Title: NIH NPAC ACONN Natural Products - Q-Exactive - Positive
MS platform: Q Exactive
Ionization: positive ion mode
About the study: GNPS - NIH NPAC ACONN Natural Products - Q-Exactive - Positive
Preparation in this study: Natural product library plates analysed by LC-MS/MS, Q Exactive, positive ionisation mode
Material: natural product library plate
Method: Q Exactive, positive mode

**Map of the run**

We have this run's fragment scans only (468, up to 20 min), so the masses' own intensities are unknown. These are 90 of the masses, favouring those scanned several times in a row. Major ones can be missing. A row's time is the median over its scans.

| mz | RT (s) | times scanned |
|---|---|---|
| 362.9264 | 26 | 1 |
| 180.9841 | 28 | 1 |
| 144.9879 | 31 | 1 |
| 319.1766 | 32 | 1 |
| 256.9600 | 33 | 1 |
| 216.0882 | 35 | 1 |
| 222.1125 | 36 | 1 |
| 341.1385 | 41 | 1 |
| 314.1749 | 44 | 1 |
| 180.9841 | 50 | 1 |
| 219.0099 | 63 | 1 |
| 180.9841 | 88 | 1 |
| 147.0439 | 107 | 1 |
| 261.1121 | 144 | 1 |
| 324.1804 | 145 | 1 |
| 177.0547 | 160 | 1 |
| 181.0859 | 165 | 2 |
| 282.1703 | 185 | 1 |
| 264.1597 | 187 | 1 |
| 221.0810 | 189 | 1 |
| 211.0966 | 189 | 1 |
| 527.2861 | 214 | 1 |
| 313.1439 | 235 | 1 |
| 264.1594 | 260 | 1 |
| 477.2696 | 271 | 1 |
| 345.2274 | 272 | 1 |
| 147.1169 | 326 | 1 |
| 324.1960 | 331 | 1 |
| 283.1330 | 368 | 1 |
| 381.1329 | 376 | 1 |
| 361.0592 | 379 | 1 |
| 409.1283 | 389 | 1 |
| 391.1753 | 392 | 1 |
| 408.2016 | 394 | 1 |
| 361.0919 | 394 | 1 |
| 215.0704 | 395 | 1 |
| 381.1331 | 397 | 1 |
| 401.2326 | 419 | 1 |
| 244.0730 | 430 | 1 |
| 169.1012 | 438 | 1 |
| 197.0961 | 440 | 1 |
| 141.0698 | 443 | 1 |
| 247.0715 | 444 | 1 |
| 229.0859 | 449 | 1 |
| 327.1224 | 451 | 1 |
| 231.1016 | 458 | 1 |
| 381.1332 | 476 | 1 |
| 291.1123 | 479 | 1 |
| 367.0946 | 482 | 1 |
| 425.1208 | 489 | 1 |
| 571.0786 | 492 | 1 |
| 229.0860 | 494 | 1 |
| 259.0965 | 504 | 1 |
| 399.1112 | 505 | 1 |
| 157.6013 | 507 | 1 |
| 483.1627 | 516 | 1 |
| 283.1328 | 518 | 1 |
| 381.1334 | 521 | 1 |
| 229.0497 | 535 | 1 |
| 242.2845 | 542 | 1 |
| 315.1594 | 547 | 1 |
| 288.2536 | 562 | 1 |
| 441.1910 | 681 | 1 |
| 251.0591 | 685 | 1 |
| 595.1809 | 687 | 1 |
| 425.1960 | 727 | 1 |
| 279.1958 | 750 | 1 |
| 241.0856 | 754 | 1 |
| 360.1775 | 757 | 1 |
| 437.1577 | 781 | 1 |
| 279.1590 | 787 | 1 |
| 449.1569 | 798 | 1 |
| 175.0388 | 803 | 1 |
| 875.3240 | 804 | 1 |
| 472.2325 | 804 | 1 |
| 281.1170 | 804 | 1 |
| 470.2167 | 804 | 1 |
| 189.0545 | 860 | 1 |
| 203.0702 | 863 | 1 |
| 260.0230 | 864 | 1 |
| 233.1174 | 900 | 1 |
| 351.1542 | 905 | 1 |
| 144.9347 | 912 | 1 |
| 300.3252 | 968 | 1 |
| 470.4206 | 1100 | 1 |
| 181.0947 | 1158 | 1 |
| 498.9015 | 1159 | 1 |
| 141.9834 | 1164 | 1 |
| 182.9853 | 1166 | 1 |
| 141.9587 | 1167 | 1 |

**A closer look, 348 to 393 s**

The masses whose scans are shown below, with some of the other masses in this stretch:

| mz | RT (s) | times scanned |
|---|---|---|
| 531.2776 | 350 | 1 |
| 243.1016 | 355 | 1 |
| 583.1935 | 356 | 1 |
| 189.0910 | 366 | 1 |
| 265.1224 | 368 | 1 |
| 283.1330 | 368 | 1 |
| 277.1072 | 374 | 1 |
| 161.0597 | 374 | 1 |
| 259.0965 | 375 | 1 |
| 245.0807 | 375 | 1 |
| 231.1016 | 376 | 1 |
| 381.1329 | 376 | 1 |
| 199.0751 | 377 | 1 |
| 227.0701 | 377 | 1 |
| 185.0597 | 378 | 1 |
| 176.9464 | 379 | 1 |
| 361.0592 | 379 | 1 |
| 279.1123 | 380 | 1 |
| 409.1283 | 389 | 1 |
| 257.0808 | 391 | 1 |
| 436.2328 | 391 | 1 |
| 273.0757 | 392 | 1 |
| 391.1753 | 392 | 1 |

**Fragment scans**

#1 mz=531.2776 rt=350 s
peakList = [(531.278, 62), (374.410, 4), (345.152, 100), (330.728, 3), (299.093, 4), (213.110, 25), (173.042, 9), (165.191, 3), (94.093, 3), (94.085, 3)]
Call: Ion formula probably C24H44NaO11+. (p = 0.72).
Peaks:
  173.042 C5H10NaO5+
  213.110 C9H18NaO4+
  345.152 C14H26NaO8+
  531.278 precursor

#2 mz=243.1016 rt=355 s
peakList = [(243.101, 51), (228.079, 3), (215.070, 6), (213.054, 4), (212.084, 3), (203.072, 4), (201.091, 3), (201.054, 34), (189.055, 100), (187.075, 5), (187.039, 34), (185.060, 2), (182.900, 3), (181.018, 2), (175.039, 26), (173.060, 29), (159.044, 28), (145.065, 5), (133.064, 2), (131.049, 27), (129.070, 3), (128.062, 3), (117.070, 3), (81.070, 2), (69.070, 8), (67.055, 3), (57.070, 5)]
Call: Ion formula C15H15O3+; adduct and structure open. (p = 1.00). Likely class: Coumarins and derivatives.
Peaks:
  57.070 C4H9+
  69.070 C5H9+
  131.049 C9H7O+
  145.065 C10H9O+ (C5H6O2 lost)
  159.044 C10H7O2+ (C5H8O lost)
  173.060 C11H9O2+ (C4H6O lost)
  175.039 C10H7O3+ (C5H8 lost)
  187.039 C11H7O3+ (C4H8 lost)
  187.075 C12H11O2+ (C3H4O lost)
  189.055 C11H9O3+ (C4H6 lost)
  201.054 C12H9O3+ (C3H6 lost)
  215.070 C13H11O3+ (C2H4 lost)
  243.101 precursor

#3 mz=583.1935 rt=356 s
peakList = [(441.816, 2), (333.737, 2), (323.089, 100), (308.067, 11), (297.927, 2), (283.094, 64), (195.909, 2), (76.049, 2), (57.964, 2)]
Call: Tentative formulas, best first: C32H32NaO9+ 0.61. If right, neutral C32H32O9, [M+Na]+. Under C32H32NaO9+: fragment formulas: 323.089 C17H16NaO5+, 283.094 C15H16NaO4+.

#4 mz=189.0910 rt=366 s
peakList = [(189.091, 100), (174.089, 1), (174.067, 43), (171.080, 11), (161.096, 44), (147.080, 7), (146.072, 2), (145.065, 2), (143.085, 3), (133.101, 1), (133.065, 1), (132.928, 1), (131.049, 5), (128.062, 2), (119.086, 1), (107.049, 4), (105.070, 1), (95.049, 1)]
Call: Ion formula C12H13O2+; adduct and structure open. (p = 1.00).
Peaks:
  107.049 C7H7O+ (C5H6O lost)
  131.049 C9H7O+ (C3H6O lost)
  143.085 C11H11+ (CH2O2 lost)
  147.080 C10H11O+ (C2H2O lost)
  161.096 C11H13O+ (CO lost)
  171.080 C12H11O+ (H2O lost)
  174.067 C11H10O2+•
  189.091 precursor

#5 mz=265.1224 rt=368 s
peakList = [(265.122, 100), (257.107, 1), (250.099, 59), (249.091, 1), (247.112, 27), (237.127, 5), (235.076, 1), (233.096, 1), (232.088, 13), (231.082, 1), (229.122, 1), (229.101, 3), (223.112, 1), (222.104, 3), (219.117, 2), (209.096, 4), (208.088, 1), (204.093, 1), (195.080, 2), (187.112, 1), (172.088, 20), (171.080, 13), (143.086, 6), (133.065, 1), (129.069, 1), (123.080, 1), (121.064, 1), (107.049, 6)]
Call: Ion formula C18H17O2+; adduct and structure open. (p = 1.00).
Peaks:
  107.049 C7H7O+
  143.086 C11H11+
  171.080 C12H11O+ (C6H6O lost)
  172.088 C12H12O+•
  209.096 C15H13O+ (C3H4O lost)
  229.101 C18H13+ (2 H2O lost)
  232.088 C17H12O+•
  237.127 C17H17O+ (CO lost)
  247.112 C18H15O+ (H2O lost)
  250.099 C17H14O2+•
  265.122 precursor

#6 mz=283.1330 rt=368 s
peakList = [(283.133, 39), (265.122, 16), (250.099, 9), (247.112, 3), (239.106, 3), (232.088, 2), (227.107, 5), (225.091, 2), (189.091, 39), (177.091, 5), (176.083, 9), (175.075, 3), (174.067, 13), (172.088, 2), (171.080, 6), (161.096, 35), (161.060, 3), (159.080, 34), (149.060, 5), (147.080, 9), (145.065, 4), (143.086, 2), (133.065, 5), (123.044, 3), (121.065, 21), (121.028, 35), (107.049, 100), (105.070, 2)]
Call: Ion formula C18H19O3+; adduct and structure open. (p = 1.00).
Peaks:
  107.049 C7H7O+
  121.028 C7H5O2+
  121.065 C8H9O+
  133.065 C9H9O+
  147.080 C10H11O+
  149.060 C9H9O2+
  159.080 C11H11O+
  161.096 C11H13O+
  171.080 C12H11O+
  174.067 C11H10O2+•
  177.091 C11H13O2+
  189.091 C12H13O2+ (C6H6O lost)
  227.107 C15H15O2+ (C3H4O lost)
  265.122 C18H17O2+ (H2O lost)
  283.133 precursor

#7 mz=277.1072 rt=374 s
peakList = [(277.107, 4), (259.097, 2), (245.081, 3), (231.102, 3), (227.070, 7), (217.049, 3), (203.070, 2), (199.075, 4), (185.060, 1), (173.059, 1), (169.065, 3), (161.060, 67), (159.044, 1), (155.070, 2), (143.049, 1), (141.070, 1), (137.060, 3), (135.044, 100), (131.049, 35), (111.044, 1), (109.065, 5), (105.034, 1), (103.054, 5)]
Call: [M+H]+ of 7,8-dihydromethysticin (C15H16O5); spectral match. COC1=CC(=O)OC(CCc2ccc3c(c2)OCO3)C1. Class: Kavalactones.
Peaks:
  103.054 C8H7+
  105.034 C7H5O+
  109.065 C7H9O+
  111.044 C6H7O2+
  131.049 C9H7O+
  135.044 C8H7O2+ methylenedioxybenzyl or methoxybenzoyl
  137.060 C8H9O2+ (*Cc1ccc2c(c1)OCO2)
  141.070 C11H9+
  143.049 C10H7O+
  155.070 C8H11O3+ (*CCC1CC(OC)=CC(=O)O1)
  159.044 C10H7O2+
  161.060 C10H9O2+
  169.065 C12H9O+
  173.059 C11H9O2+
  185.060 C12H9O2+ (C3H8O3 lost)
  199.075 C13H11O2+ (C2H6O3 lost)
  203.070 C12H11O3+ (C3H6O2 lost)
  217.049 C12H9O4+ (C3H8O lost)
  227.070 C14H11O3+
  231.102 C14H15O3+ (CH2O2 lost)
  245.081 C14H13O4+ (CH4O lost)
  259.097 C15H15O4+ (H2O lost)
  277.107 precursor

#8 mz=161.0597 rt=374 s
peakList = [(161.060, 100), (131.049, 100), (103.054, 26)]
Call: Ion formula C10H9O2+; adduct and structure open. May be an in-source fragment. (p = 1.00).
Peaks:
  103.054 C8H7+ (C2H2O2 lost)
  131.049 C9H7O+ (CH2O lost)
  161.060 precursor

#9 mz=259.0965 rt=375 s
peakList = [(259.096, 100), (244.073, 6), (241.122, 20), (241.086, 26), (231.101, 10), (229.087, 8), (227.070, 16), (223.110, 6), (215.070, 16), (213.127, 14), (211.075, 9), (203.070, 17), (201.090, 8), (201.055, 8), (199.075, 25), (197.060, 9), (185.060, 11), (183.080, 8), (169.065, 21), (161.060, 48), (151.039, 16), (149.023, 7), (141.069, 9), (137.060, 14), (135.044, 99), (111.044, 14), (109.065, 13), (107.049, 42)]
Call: Appears at about the same time as scan 7, and the two masses fit one molecule, C15H16O5, as [M+H]+ there and [M+H-H2O]+ here. The ion is then C15H15O4+.
Peaks:
  107.049 C7H7O+
  109.065 C7H9O+
  111.044 C6H7O2+
  135.044 C8H7O2+
  137.060 C8H9O2+
  141.069 C11H9+
  149.023 C8H5O3+
  151.039 C8H7O3+
  161.060 C10H9O2+ (C5H6O2 lost)
  169.065 C12H9O+ (C3H6O3 lost)
  183.080 C13H11O+ (C2H4O3 lost)
  185.060 C12H9O2+ (C3H6O2 lost)
  197.060 C13H9O2+ (C2H6O2 lost)
  199.075 C13H11O2+ (C2H4O2 lost)
  201.055 C12H9O3+ (C3H6O lost)
  201.090 C13H13O2+ (C2H2O2 lost)
  203.070 C12H11O3+ (C3H4O lost)
  211.075 C14H11O2+ (CH4O2 lost)
  215.070 C13H11O3+ (C2H4O lost)
  227.070 C14H11O3+ (CH4O lost)
  229.087 C14H13O3+ (CH2O lost)
  231.101 C14H15O3+ (CO lost)
  241.086 C15H13O3+ (H2O lost)
  259.096 precursor

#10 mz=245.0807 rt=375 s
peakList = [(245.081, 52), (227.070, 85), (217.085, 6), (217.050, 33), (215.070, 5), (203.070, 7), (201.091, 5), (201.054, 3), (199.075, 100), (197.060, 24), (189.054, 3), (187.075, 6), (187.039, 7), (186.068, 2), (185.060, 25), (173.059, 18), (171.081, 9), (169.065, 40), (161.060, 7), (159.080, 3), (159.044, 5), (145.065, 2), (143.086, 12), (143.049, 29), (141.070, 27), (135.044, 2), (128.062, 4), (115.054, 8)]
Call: Likely formula C14H12O4 ([M+H]+, ion C14H13O4+). (p = 0.76).
Peaks:
  115.054 C9H7+
  141.070 C11H9+
  143.049 C10H7O+
  143.086 C11H11+
  159.044 C10H7O2+ (C4H6O2 lost)
  161.060 C10H9O2+ (C4H4O2 lost)
  169.065 C12H9O+ (C2H4O3 lost)
  171.081 C12H11O+ (C2H2O3 lost)
  173.059 C11H9O2+ (C3H4O2 lost)
  185.060 C12H9O2+ (C2H4O2 lost)
  187.039 C11H7O3+ (C3H6O lost)
  187.075 C12H11O2+ (C2H2O2 lost)
  197.060 C13H9O2+ (CH4O2 lost)
  199.075 C13H11O2+ (CH2O2 lost)
  201.091 C13H13O2+ (CO2 lost)
  203.070 C12H11O3+ (C2H2O lost)
  215.070 C13H11O3+ (CH2O lost)
  217.050 C12H9O4+ (C2H4 lost)
  217.085 C13H13O3+ (CO lost)
  227.070 C14H11O3+ (H2O lost)
  245.081 precursor

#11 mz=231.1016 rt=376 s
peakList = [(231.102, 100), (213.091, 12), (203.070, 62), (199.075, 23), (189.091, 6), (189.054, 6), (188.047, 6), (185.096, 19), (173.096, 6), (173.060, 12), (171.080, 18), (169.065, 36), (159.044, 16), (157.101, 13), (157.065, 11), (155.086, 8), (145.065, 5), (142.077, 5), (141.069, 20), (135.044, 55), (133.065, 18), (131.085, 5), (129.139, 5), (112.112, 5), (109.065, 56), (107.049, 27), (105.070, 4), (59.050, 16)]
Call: Ion formula C14H15O3+; adduct and structure open. May be an in-source fragment. (p = 0.99).
Peaks:
  59.050 C3H7O+
  105.070 C8H9+
  107.049 C7H7O+
  109.065 C7H9O+
  131.085 C10H11+
  133.065 C9H9O+ (C5H6O2 lost)
  135.044 C8H7O2+ (C6H8O lost)
  141.069 C11H9+ (C3H6O3 lost)
  145.065 C10H9O+ (C4H6O2 lost)
  155.086 C12H11+ (C2H4O3 lost)
  157.065 C11H9O+ (C3H6O2 lost)
  157.101 C12H13+ (C2H2O3 lost)
  159.044 C10H7O2+ (C4H8O lost)
  169.065 C12H9O+ (C2H6O2 lost)
  171.080 C12H11O+ (C2H4O2 lost)
  173.060 C11H9O2+ (C3H6O lost)
  173.096 C12H13O+ (C2H2O2 lost)
  185.096 C13H13O+ (CH2O2 lost)
  188.047 C11H8O3+•
  189.054 C11H9O3+ (C3H6 lost)
  189.091 C12H13O2+ (C2H2O lost)
  199.075 C13H11O2+ (CH4O lost)
  203.070 C12H11O3+ (C2H4 lost)
  213.091 C14H13O2+ (H2O lost)
  231.102 precursor

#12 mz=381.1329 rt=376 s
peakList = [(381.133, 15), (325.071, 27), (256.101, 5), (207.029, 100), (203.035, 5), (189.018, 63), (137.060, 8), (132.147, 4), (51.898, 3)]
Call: Ion formula probably C22H21O6+. (p = 0.63).
Peaks:
  137.060 C8H9O2+
  203.035 C11H7O4+
  207.029 C10H7O5+
  325.071 C18H13O6+ (C4H8 lost)
  381.133 precursor

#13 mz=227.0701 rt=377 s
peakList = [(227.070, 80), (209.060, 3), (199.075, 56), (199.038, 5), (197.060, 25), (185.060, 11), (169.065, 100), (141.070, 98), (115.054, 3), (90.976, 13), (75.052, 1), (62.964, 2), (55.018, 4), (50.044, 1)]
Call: Ion formula C14H11O3+; adduct and structure open. (p = 0.99).
Peaks:
  141.070 C11H9+ (C3H2O3 lost)
  169.065 C12H9O+ (C2H2O2 lost)
  185.060 C12H9O2+ (C2H2O lost)
  197.060 C13H9O2+ (CH2O lost)
  199.038 C12H7O3+ (C2H4 lost)
  199.075 C13H11O2+ (CO lost)
  227.070 precursor

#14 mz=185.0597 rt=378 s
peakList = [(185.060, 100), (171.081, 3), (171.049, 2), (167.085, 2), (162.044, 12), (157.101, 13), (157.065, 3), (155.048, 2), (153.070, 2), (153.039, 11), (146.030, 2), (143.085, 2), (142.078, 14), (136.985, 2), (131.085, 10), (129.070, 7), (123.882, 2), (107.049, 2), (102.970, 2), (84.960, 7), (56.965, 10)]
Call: Ion formula C12H9O2+; adduct and structure open. May be an in-source fragment.

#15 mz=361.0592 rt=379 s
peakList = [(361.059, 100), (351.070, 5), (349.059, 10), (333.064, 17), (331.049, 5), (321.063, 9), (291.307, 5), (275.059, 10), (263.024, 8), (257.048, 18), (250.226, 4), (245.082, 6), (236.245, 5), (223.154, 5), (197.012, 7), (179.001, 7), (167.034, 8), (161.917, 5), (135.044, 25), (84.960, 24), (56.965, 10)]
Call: Mass differences fit CO to 333.064, CH2O to 331.049, C3H2O3 to 275.059.

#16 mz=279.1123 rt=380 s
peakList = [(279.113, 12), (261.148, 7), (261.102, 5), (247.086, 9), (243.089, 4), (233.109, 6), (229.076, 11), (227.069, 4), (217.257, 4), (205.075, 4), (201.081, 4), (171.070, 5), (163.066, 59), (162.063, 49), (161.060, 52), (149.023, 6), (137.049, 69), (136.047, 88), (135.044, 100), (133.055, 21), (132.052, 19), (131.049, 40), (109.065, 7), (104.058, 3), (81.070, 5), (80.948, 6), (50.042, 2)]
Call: Mass differences fit C6H10O4 to 133.055. Tentative formulas, best first: C9H19N4O4S+ 0.72. If right, neutral C9H18N4O4S, [M+H]+. Under C9H19N4O4S+: fragment formulas: 261.102 C9H17N4O3S+, 247.086 C8H15N4O3S+, 229.076 C8H13N4O2S+, 205.075 C6H13N4O2S+, 201.081 C7H13N4OS+, 171.070 C6H11N4S+, 163.066 C4H11N4OS+, 109.065 C7H9O+, 81.070 C6H9+.

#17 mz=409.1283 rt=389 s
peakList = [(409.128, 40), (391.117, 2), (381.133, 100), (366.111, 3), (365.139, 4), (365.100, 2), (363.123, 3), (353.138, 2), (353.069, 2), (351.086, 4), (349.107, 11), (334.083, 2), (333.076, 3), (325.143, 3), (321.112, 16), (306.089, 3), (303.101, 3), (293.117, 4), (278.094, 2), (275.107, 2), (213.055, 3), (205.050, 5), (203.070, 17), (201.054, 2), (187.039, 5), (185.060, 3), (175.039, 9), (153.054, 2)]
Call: Ion formula C23H21O7+; adduct and structure open. (p = 1.00). Likely class: Isoflavonoids.
Peaks:
  175.039 C10H7O3+
  187.039 C11H7O3+
  203.070 C12H11O3+
  205.050 C11H9O4+
  293.117 C19H17O3+
  321.112 C20H17O4+ (C3H4O3 lost)
  349.107 C21H17O5+ (C2H4O2 lost)
  351.086 C20H15O6+ (C3H6O lost)
  365.139 C22H21O5+ (CO2 lost)
  381.133 C22H21O6+ (CO lost)
  409.128 precursor

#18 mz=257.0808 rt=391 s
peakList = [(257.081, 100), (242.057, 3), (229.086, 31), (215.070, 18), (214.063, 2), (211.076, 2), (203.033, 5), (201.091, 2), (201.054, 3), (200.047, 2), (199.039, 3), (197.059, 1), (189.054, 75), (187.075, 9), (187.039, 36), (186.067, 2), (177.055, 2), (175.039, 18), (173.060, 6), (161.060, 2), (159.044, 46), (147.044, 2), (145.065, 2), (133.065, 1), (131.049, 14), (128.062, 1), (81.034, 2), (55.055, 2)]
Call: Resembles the [M+H-H2O]+ spectrum of Micromarin F (COc1ccc2ccc(=O)oc2c1CC=C(C)CO, m/z 243.1016); the precursor differs by +O -H2. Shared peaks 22, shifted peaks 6. That gives C15H13O4+. Treat the relationship as a lead only.
Peaks:
  55.055 C4H7+
  81.034 C5H5O+
  131.049 C9H7O+
  133.065 C9H9O+
  145.065 C10H9O+
  147.044 C9H7O2+
  159.044 C10H7O2+ (C5H6O2 lost)
  161.060 C10H9O2+ (C5H4O2 lost)
  173.060 C11H9O2+ (C4H4O2 lost)
  175.039 C10H7O3+ (C5H6O lost)
  177.055 C10H9O3+ (C5H4O lost)
  187.039 C11H7O3+ (C4H6O lost)
  187.075 C12H11O2+ (C3H2O2 lost)
  189.054 C11H9O3+ (C4H4O lost)
  197.059 C13H9O2+ (C2H4O2 lost)
  199.039 C12H7O3+ (C3H6O lost)
  201.054 C12H9O3+ (C3H4O lost)
  201.091 C13H13O2+ (C2O2 lost)
  203.033 C11H7O4+ (C4H6 lost)
  211.076 C14H11O2+ (CH2O2 lost)
  215.070 C13H11O3+ (C2H2O lost)
  229.086 C14H13O3+ (CO lost)
  257.081 precursor

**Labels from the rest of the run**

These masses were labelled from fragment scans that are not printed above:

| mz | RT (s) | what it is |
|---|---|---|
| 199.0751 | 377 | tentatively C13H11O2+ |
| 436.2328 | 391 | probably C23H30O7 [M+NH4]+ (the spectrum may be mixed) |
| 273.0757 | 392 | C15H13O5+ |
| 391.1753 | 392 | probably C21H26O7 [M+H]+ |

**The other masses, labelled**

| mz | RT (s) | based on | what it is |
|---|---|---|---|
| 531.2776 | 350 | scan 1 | tentatively C24H44NaO11+ |
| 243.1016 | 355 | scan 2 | C15H15O3+ |
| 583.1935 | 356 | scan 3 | unlabelled |
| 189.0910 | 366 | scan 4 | C12H13O2+ |
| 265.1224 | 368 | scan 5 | C18H17O2+ |
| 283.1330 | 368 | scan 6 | C18H19O3+ |
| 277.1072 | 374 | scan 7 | putatively 7,8-dihydromethysticin, C15H16O5 [M+H]+ |
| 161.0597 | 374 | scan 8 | C10H9O2+ |
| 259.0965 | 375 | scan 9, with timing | probably [M+H-H2O]+ of the molecule that gives 277.1072 (putatively 7,8-dihydromethysticin) |
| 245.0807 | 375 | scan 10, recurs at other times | probably C14H12O4 [M+H]+ (perhaps background, or a peak's tail) |
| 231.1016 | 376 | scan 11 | C14H15O3+ |
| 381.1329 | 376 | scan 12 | tentatively C22H21O6+ |
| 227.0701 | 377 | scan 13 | C14H11O3+ |
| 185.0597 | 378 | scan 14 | probably C12H9O2+ |
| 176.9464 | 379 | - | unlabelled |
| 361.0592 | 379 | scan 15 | unlabelled |
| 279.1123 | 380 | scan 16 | unlabelled |
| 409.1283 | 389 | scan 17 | C23H21O7+ |
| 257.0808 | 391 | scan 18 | C15H13O4+ |

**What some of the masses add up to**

- At 374 s, 2 masses probably come from one molecule, putatively 7,8-dihydromethysticin (C15H16O5): 277.1072 [M+H]+ and 259.0965 [M+H-H2O]+.